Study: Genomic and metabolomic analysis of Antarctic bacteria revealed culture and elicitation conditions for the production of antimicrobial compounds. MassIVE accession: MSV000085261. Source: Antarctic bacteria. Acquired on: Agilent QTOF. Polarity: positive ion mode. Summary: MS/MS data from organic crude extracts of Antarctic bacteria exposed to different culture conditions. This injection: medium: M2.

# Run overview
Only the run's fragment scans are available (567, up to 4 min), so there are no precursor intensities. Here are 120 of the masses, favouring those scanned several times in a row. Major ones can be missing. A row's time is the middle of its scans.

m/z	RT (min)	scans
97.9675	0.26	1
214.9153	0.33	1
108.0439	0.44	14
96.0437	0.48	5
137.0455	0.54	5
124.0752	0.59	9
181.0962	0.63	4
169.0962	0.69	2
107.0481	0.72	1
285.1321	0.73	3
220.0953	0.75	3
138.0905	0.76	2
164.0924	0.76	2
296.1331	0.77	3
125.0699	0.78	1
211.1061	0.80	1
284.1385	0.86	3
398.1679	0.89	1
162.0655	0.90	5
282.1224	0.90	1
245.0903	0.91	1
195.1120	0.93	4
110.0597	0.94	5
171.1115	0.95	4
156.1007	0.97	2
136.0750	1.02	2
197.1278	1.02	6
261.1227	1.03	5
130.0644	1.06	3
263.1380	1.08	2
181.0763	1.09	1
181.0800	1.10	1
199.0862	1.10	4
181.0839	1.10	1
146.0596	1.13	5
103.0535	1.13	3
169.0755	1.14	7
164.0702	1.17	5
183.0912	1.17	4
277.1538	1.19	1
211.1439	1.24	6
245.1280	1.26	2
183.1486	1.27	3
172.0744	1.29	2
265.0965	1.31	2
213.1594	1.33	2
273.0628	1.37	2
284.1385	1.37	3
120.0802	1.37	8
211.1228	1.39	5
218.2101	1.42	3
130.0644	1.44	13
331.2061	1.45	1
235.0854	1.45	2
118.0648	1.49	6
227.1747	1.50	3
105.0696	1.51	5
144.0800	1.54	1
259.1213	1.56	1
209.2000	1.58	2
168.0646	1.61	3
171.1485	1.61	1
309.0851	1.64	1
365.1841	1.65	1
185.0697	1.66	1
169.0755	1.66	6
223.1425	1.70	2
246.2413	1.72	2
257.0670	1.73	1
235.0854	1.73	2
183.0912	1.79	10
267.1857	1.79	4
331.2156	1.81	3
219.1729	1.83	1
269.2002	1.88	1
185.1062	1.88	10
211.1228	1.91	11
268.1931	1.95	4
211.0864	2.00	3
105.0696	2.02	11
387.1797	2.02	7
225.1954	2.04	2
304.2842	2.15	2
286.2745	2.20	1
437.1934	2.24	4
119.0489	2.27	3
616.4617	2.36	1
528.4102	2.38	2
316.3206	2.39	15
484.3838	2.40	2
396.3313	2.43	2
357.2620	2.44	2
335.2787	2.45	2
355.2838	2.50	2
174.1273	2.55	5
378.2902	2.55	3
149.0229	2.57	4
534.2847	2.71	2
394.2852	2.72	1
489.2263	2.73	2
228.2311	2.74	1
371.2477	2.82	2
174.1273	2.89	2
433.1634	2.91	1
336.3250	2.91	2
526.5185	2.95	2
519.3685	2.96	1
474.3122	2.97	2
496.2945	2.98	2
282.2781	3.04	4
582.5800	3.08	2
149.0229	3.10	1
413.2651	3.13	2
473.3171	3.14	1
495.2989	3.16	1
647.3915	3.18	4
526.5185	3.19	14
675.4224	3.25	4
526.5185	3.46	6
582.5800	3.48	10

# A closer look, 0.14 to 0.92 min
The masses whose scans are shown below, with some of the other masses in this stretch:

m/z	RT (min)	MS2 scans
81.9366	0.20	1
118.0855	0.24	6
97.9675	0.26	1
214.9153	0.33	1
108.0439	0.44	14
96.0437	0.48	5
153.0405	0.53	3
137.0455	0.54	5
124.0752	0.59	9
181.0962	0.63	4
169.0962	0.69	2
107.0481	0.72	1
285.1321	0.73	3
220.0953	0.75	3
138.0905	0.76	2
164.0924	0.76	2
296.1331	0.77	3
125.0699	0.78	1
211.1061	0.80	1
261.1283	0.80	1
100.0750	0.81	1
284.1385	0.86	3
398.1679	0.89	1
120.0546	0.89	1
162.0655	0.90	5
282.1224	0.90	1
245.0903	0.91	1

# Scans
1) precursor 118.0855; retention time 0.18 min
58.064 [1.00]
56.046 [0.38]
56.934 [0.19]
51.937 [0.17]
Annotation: The ion is C5H12NO2+.
Fragment ions: 58.064 = C3H8N+ (C2H4O2 lost)

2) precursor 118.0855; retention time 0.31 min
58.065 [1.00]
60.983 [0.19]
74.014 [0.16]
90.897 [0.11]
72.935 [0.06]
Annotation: The ion is C5H12NO2+.
Fragment ions: 58.065 = C3H8N+ (C2H4O2 lost)

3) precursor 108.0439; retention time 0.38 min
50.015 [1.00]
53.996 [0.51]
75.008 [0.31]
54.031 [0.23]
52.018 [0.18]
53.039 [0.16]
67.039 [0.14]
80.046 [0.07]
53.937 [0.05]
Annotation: Ion C6H6NO+, likely [M+H]+ of C6H5NO; structure open.
Candidates for C6H5NO [M+H]+, with the chance of each: 6% 5-methylidenepyridin-2-one, C=C1C=CC(=O)N=C1; 5% 3-methylidenepyridin-2-one, C=C1C=CC=NC1=O; 89% other
Fragment ions: 53.039 = C4H5+ (C2HNO lost); 53.996 = C2NO+ (C4H6 lost)

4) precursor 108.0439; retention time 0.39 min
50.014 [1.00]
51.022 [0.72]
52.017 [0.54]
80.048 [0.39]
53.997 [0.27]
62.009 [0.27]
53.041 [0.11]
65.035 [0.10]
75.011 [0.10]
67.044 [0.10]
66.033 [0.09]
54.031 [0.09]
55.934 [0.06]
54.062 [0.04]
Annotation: The ion is C6H6NO+.
Fragment ions: 51.022 = C4H3+ (C2H3NO lost); 52.017 = C3H2N+ (C3H4O lost); 53.997 = C2NO+ (C4H6 lost); 66.033 = C4H4N+ (C2H2O lost); 80.048 = C5H6N+ (CO lost)

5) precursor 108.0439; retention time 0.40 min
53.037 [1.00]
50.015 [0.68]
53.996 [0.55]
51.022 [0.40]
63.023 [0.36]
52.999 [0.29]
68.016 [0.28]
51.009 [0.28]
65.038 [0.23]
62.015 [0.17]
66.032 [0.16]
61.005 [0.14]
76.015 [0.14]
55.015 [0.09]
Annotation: The ion is C6H6NO+.
Fragment ions: 51.022 = C4H3+ (C2H3NO lost); 53.037 = C4H5+ (C2HNO lost); 53.996 = C2NO+ (C4H6 lost); 63.023 = C5H3+ (CH3NO lost); 65.038 = C5H5+ (HNCO lost); 66.032 = C4H4N+ (C2H2O lost)

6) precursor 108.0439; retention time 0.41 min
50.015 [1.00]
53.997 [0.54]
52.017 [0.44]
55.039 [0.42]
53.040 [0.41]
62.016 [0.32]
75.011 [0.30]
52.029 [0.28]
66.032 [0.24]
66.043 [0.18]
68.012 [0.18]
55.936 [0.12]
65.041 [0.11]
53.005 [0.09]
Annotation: The ion is C6H6NO+.
Fragment ions: 52.017 = C3H2N+ (C3H4O lost); 53.040 = C4H5+ (C2HNO lost); 53.997 = C2NO+ (C4H6 lost); 68.012 = C3H2NO+ (C3H4 lost)

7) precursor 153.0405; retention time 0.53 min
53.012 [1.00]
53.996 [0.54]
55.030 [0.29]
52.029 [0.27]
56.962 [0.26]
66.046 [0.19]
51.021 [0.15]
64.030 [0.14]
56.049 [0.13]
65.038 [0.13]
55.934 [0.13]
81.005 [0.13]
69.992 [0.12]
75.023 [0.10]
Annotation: Ion C5H5N4O2+, likely [M+H]+ of C5H4N4O2; structure open.
Fragment ions: 53.012 = C2HN2+; 53.996 = C2NO+ (C3H5N3O lost); 55.030 = C2H3N2+ (C3H2N2O2 lost); 69.992 = C2NO2+ (C3H5N3 lost)

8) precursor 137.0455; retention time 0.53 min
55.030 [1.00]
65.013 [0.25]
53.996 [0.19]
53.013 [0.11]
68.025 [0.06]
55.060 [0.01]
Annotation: Ion C5H5N4O+, likely [M+H]+ of C5H4N4O; structure open.
Candidates for C5H4N4O [M+H]+, with the chance of each: 30% Allopurinol, Oc1ncnc2n[nH]cc12; 17% Hypoxanthine, Oc1ncnc2nc[nH]c12; 15% 8H-purin-2-ol, Oc1ncc2c(n1)=NCN=2; 14% (5-formyl-2H-imidazol-4-yl)cyanamide, N#CNC1=NCN=C1C=O; 24% other
Fragment ions: 53.013 = C2HN2+ (C3H4N2O lost); 53.996 = C2NO+ (C3H5N3 lost); 55.030 = C2H3N2+ (C3H2N2O lost); 65.013 = C3HN2+ (C2H4N2O lost)

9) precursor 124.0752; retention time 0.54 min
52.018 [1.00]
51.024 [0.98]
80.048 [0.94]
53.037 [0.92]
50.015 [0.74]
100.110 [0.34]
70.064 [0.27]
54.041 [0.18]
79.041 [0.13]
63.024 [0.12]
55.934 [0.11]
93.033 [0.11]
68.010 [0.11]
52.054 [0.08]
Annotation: Ion C7H10NO+, likely [M+H]+ of C7H9NO; structure open.
Fragment ions: 51.024 = C4H3+ (C3H7NO lost); 52.018 = C3H2N+ (C4H8O lost); 53.037 = C4H5+ (C3H5NO lost); 63.024 = C5H3+ (C2H7NO lost); 70.064 = C4H8N+ (C3H2O lost); 80.048 = C5H6N+ (C2H4O lost); 93.033 = C6H5O+ (CH5N lost)

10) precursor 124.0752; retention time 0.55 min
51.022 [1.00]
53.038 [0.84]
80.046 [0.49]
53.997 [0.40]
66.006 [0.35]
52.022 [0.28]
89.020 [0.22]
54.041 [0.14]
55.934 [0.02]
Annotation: Ion C7H10NO+, likely [M+H]+ of C7H9NO; structure open.
Fragment ions: 51.022 = C4H3+ (C3H7NO lost); 53.038 = C4H5+ (C3H5NO lost); 53.997 = C2NO+ (C5H10 lost)

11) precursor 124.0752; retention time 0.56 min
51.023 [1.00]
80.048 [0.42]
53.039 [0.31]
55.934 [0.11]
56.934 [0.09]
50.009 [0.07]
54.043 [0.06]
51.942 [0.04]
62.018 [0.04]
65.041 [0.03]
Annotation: Ion C7H10NO+, likely [M+H]+ of C7H9NO; structure open.
Fragment ions: 51.023 = C4H3+ (C3H7NO lost); 53.039 = C4H5+ (C3H5NO lost); 80.048 = C5H6N+ (C2H4O lost)

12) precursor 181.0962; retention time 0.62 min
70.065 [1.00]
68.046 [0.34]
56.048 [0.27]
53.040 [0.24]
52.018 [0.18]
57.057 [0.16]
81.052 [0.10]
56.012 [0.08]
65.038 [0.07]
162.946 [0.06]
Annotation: The ion is C9H13N2O2+.
Fragment ions: 52.018 = C3H2N+; 53.040 = C4H5+; 56.012 = C2H2NO+; 56.048 = C3H6N+; 65.038 = C5H5+; 70.065 = C4H8N+

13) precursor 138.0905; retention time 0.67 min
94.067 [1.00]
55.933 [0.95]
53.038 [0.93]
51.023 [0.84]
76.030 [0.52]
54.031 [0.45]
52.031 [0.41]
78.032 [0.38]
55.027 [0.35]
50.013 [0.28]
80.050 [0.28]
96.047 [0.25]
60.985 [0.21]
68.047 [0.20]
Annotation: Ion C8H12NO+, likely [M+H]+ of C8H11NO; structure open. Much of the strong signal is not assigned to this ion.

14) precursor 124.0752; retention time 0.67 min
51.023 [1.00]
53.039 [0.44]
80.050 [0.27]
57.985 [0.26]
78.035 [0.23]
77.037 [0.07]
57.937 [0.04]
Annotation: Ion C7H10NO+, likely [M+H]+ of C7H9NO; structure open.
Fragment ions: 51.023 = C4H3+ (C3H7NO lost); 53.039 = C4H5+ (C3H5NO lost); 77.037 = C6H5+ (CH5NO lost); 78.035 = C5H4N+ (C2H6O lost); 80.050 = C5H6N+ (C2H4O lost)

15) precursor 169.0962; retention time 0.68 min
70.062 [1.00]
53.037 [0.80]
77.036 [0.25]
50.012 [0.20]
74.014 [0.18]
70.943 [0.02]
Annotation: The ion is C8H13N2O2+. A better scan would help confirm this.

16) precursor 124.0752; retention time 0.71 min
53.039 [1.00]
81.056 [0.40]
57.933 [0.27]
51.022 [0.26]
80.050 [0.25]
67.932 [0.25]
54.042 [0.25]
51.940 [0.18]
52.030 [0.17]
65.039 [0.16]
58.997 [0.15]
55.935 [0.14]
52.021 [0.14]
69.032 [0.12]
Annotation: Ion C7H10NO+, likely [M+H]+ of C7H9NO; structure open. A better scan would help confirm this.
Candidates for C7H9NO [M+H]+, with the chance of each: 27% 2-(Pyridin-2-yl)ethanol, OCCc1ccccn1; 4% 3-(2H-pyrrol-2-yl)prop-1-en-2-ol, C=C(O)CC1C=CC=N1; 69% other
Fragment ions: 51.022 = C4H3+ (C3H7NO lost); 53.039 = C4H5+ (C3H5NO lost); 65.039 = C5H5+ (C2H5NO lost); 69.032 = C4H5O+ (C3H5N lost); 80.050 = C5H6N+ (C2H4O lost)

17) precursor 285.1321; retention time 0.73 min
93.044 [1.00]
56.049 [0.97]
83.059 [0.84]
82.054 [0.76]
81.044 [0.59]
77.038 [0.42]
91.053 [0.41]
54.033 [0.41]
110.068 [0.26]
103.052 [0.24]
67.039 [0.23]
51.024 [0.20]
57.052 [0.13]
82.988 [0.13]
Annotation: Mass differences fit C8H13NO5 to 82.054. Low-mass fragments fit 77.038 C6H5+, 56.049 C3H6N+, 54.033 C3H4N+, 51.024 C4H3+.

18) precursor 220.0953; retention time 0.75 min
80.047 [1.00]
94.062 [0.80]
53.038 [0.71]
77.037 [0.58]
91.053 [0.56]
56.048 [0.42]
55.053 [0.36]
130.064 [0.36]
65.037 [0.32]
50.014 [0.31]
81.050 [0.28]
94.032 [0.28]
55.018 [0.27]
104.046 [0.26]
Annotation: Best ion formula, uncertain: C12H14NO3+. A better scan would help confirm this.
Fragment ions: 53.038 = C4H5+; 55.018 = C3H3O+; 55.053 = C4H7+; 56.048 = C3H6N+; 65.037 = C5H5+; 77.037 = C6H5+; 91.053 = C7H7+; 130.064 = C9H8N+ (C3H6O3 lost)

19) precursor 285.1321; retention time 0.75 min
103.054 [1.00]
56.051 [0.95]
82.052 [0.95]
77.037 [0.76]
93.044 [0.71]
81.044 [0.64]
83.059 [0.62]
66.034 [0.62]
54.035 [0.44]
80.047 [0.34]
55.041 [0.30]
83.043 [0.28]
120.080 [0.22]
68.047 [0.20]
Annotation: Mass differences fit C8H13NO5 to 82.052. Low-mass fragments fit 103.054 C8H7+, 66.034 C4H4N+, 54.035 C3H4N+.

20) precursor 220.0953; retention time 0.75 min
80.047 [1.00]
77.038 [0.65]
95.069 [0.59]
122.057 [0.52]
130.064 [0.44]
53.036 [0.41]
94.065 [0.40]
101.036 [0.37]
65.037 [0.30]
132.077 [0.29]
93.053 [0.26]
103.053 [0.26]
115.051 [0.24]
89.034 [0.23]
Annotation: Best ion formula, uncertain: C12H14NO3+. A better scan would help confirm this.

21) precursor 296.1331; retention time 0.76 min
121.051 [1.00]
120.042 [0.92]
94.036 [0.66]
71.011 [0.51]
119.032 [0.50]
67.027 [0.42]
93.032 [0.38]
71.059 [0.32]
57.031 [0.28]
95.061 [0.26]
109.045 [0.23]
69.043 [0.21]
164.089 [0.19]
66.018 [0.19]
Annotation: Likely N6,N6-Dimethyladenosine, CN(C)c1ncnc2c1ncn2C1OC(CO)C(O)C1O (C12H17N5O4, [M+H]+).
Candidates for C12H17N5O4 [M+H]+, with the chance of each: 79% N6,N6-Dimethyladenosine, CN(C)c1ncnc2c1ncn2C1OC(CO)C(O)C1O; 21% other
Fragment ions: 67.027 = C3H3N2+; 69.043 = C3H5N2+; 71.059 = C3H7N2+; 95.061 = C5H7N2+; 119.032 = C4H7O4+

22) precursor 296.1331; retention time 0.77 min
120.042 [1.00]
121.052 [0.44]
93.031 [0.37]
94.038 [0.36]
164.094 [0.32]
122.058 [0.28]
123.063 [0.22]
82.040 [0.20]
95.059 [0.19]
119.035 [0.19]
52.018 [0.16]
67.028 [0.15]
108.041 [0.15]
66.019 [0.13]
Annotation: Likely N6,N6-Dimethyladenosine, CN(C)c1ncnc2c1ncn2C1OC(CO)C(O)C1O (C12H17N5O4, [M+H]+).
Candidates for C12H17N5O4 [M+H]+, with the chance of each: 74% N6,N6-Dimethyladenosine, CN(C)c1ncnc2c1ncn2C1OC(CO)C(O)C1O; 26% other
Fragment ions: 52.018 = C3H2N+; 67.028 = C3H3N2+; 82.040 = C3H4N3+; 94.038 = C4H4N3+; 95.059 = C5H7N2+

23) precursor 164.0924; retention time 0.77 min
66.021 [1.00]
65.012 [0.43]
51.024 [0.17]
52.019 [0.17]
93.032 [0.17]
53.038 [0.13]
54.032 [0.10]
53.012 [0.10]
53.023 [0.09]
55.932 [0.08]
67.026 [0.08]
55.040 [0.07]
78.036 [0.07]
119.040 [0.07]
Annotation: Likely 6-dimethylaminopurine, CN(C)c1ncnc2nc[nH]c12 (C7H9N5, [M+H]+).
Candidates for C7H9N5 [M+H]+, with the chance of each: 84% 6-dimethylaminopurine, CN(C)c1ncnc2nc[nH]c12; 16% other
Fragment ions: 51.024 = C4H3+; 52.019 = C3H2N+; 53.012 = C2HN2+; 53.038 = C4H5+; 54.032 = C3H4N+; 65.012 = C3HN2+ (C4H9N3 lost)

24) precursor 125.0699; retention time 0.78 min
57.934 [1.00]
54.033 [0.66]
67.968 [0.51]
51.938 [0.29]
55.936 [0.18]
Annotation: Best ion formula, uncertain: C6H9N2O+. A better scan would help confirm this. Much of the strong signal is not assigned to this ion.

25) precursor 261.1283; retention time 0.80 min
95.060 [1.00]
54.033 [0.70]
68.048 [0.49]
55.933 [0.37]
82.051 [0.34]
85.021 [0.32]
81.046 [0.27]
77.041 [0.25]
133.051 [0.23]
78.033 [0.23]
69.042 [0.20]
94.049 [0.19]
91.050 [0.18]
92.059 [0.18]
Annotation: Low-mass fragments fit 81.046 C4H5N2+, 54.033 C3H4N+.

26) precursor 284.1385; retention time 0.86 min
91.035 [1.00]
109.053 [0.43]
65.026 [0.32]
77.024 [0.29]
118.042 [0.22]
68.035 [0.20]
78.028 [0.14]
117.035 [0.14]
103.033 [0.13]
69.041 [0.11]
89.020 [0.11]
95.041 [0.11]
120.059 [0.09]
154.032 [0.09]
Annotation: The ion is C16H18N3O2+. A better scan would help confirm this. Much of the strong signal is not assigned to this ion.

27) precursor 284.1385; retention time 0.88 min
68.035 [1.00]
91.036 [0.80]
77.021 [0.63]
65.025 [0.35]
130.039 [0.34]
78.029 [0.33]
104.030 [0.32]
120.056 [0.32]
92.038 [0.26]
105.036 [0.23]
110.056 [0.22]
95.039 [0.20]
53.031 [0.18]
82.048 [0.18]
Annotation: Ion C16H18N3O2+, likely [M+H]+ of C16H17N3O2; structure open. A better scan would help confirm this.
Fragment ions: 120.056 = C6H6N3+; 130.039 = C7H4N3+

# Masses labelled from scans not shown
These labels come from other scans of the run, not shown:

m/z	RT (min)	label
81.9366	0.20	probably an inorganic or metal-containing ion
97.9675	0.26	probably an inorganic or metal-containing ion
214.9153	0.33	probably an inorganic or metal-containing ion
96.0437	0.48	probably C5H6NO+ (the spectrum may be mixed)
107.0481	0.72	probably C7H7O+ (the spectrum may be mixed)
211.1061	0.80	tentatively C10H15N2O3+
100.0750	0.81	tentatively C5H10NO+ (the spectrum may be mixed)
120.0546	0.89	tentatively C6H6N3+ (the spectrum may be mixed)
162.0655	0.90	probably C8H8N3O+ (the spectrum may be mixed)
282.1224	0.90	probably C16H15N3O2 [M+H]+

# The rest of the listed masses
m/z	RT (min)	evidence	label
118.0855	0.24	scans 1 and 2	C5H12NO2+
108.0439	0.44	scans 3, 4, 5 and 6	probably C6H5NO [M+H]+
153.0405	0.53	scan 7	probably C5H4N4O2 [M+H]+
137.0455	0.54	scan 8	probably C5H4N4O [M+H]+
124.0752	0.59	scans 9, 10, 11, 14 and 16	probably C7H9NO [M+H]+
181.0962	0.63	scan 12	C9H13N2O2+
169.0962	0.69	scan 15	probably C8H13N2O2+
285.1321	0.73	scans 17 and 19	unknown
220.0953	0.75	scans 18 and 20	tentatively C12H14NO3+
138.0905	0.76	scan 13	probably C8H11NO [M+H]+ (the spectrum may be mixed)
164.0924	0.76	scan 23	likely 6-dimethylaminopurine, C7H9N5 [M+H]+
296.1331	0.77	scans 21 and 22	likely N6,N6-Dimethyladenosine, C12H17N5O4 [M+H]+
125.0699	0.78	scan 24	tentatively C6H9N2O+ (the spectrum may be mixed)
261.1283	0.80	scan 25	unknown
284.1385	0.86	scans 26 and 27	probably C16H17N3O2 [M+H]+
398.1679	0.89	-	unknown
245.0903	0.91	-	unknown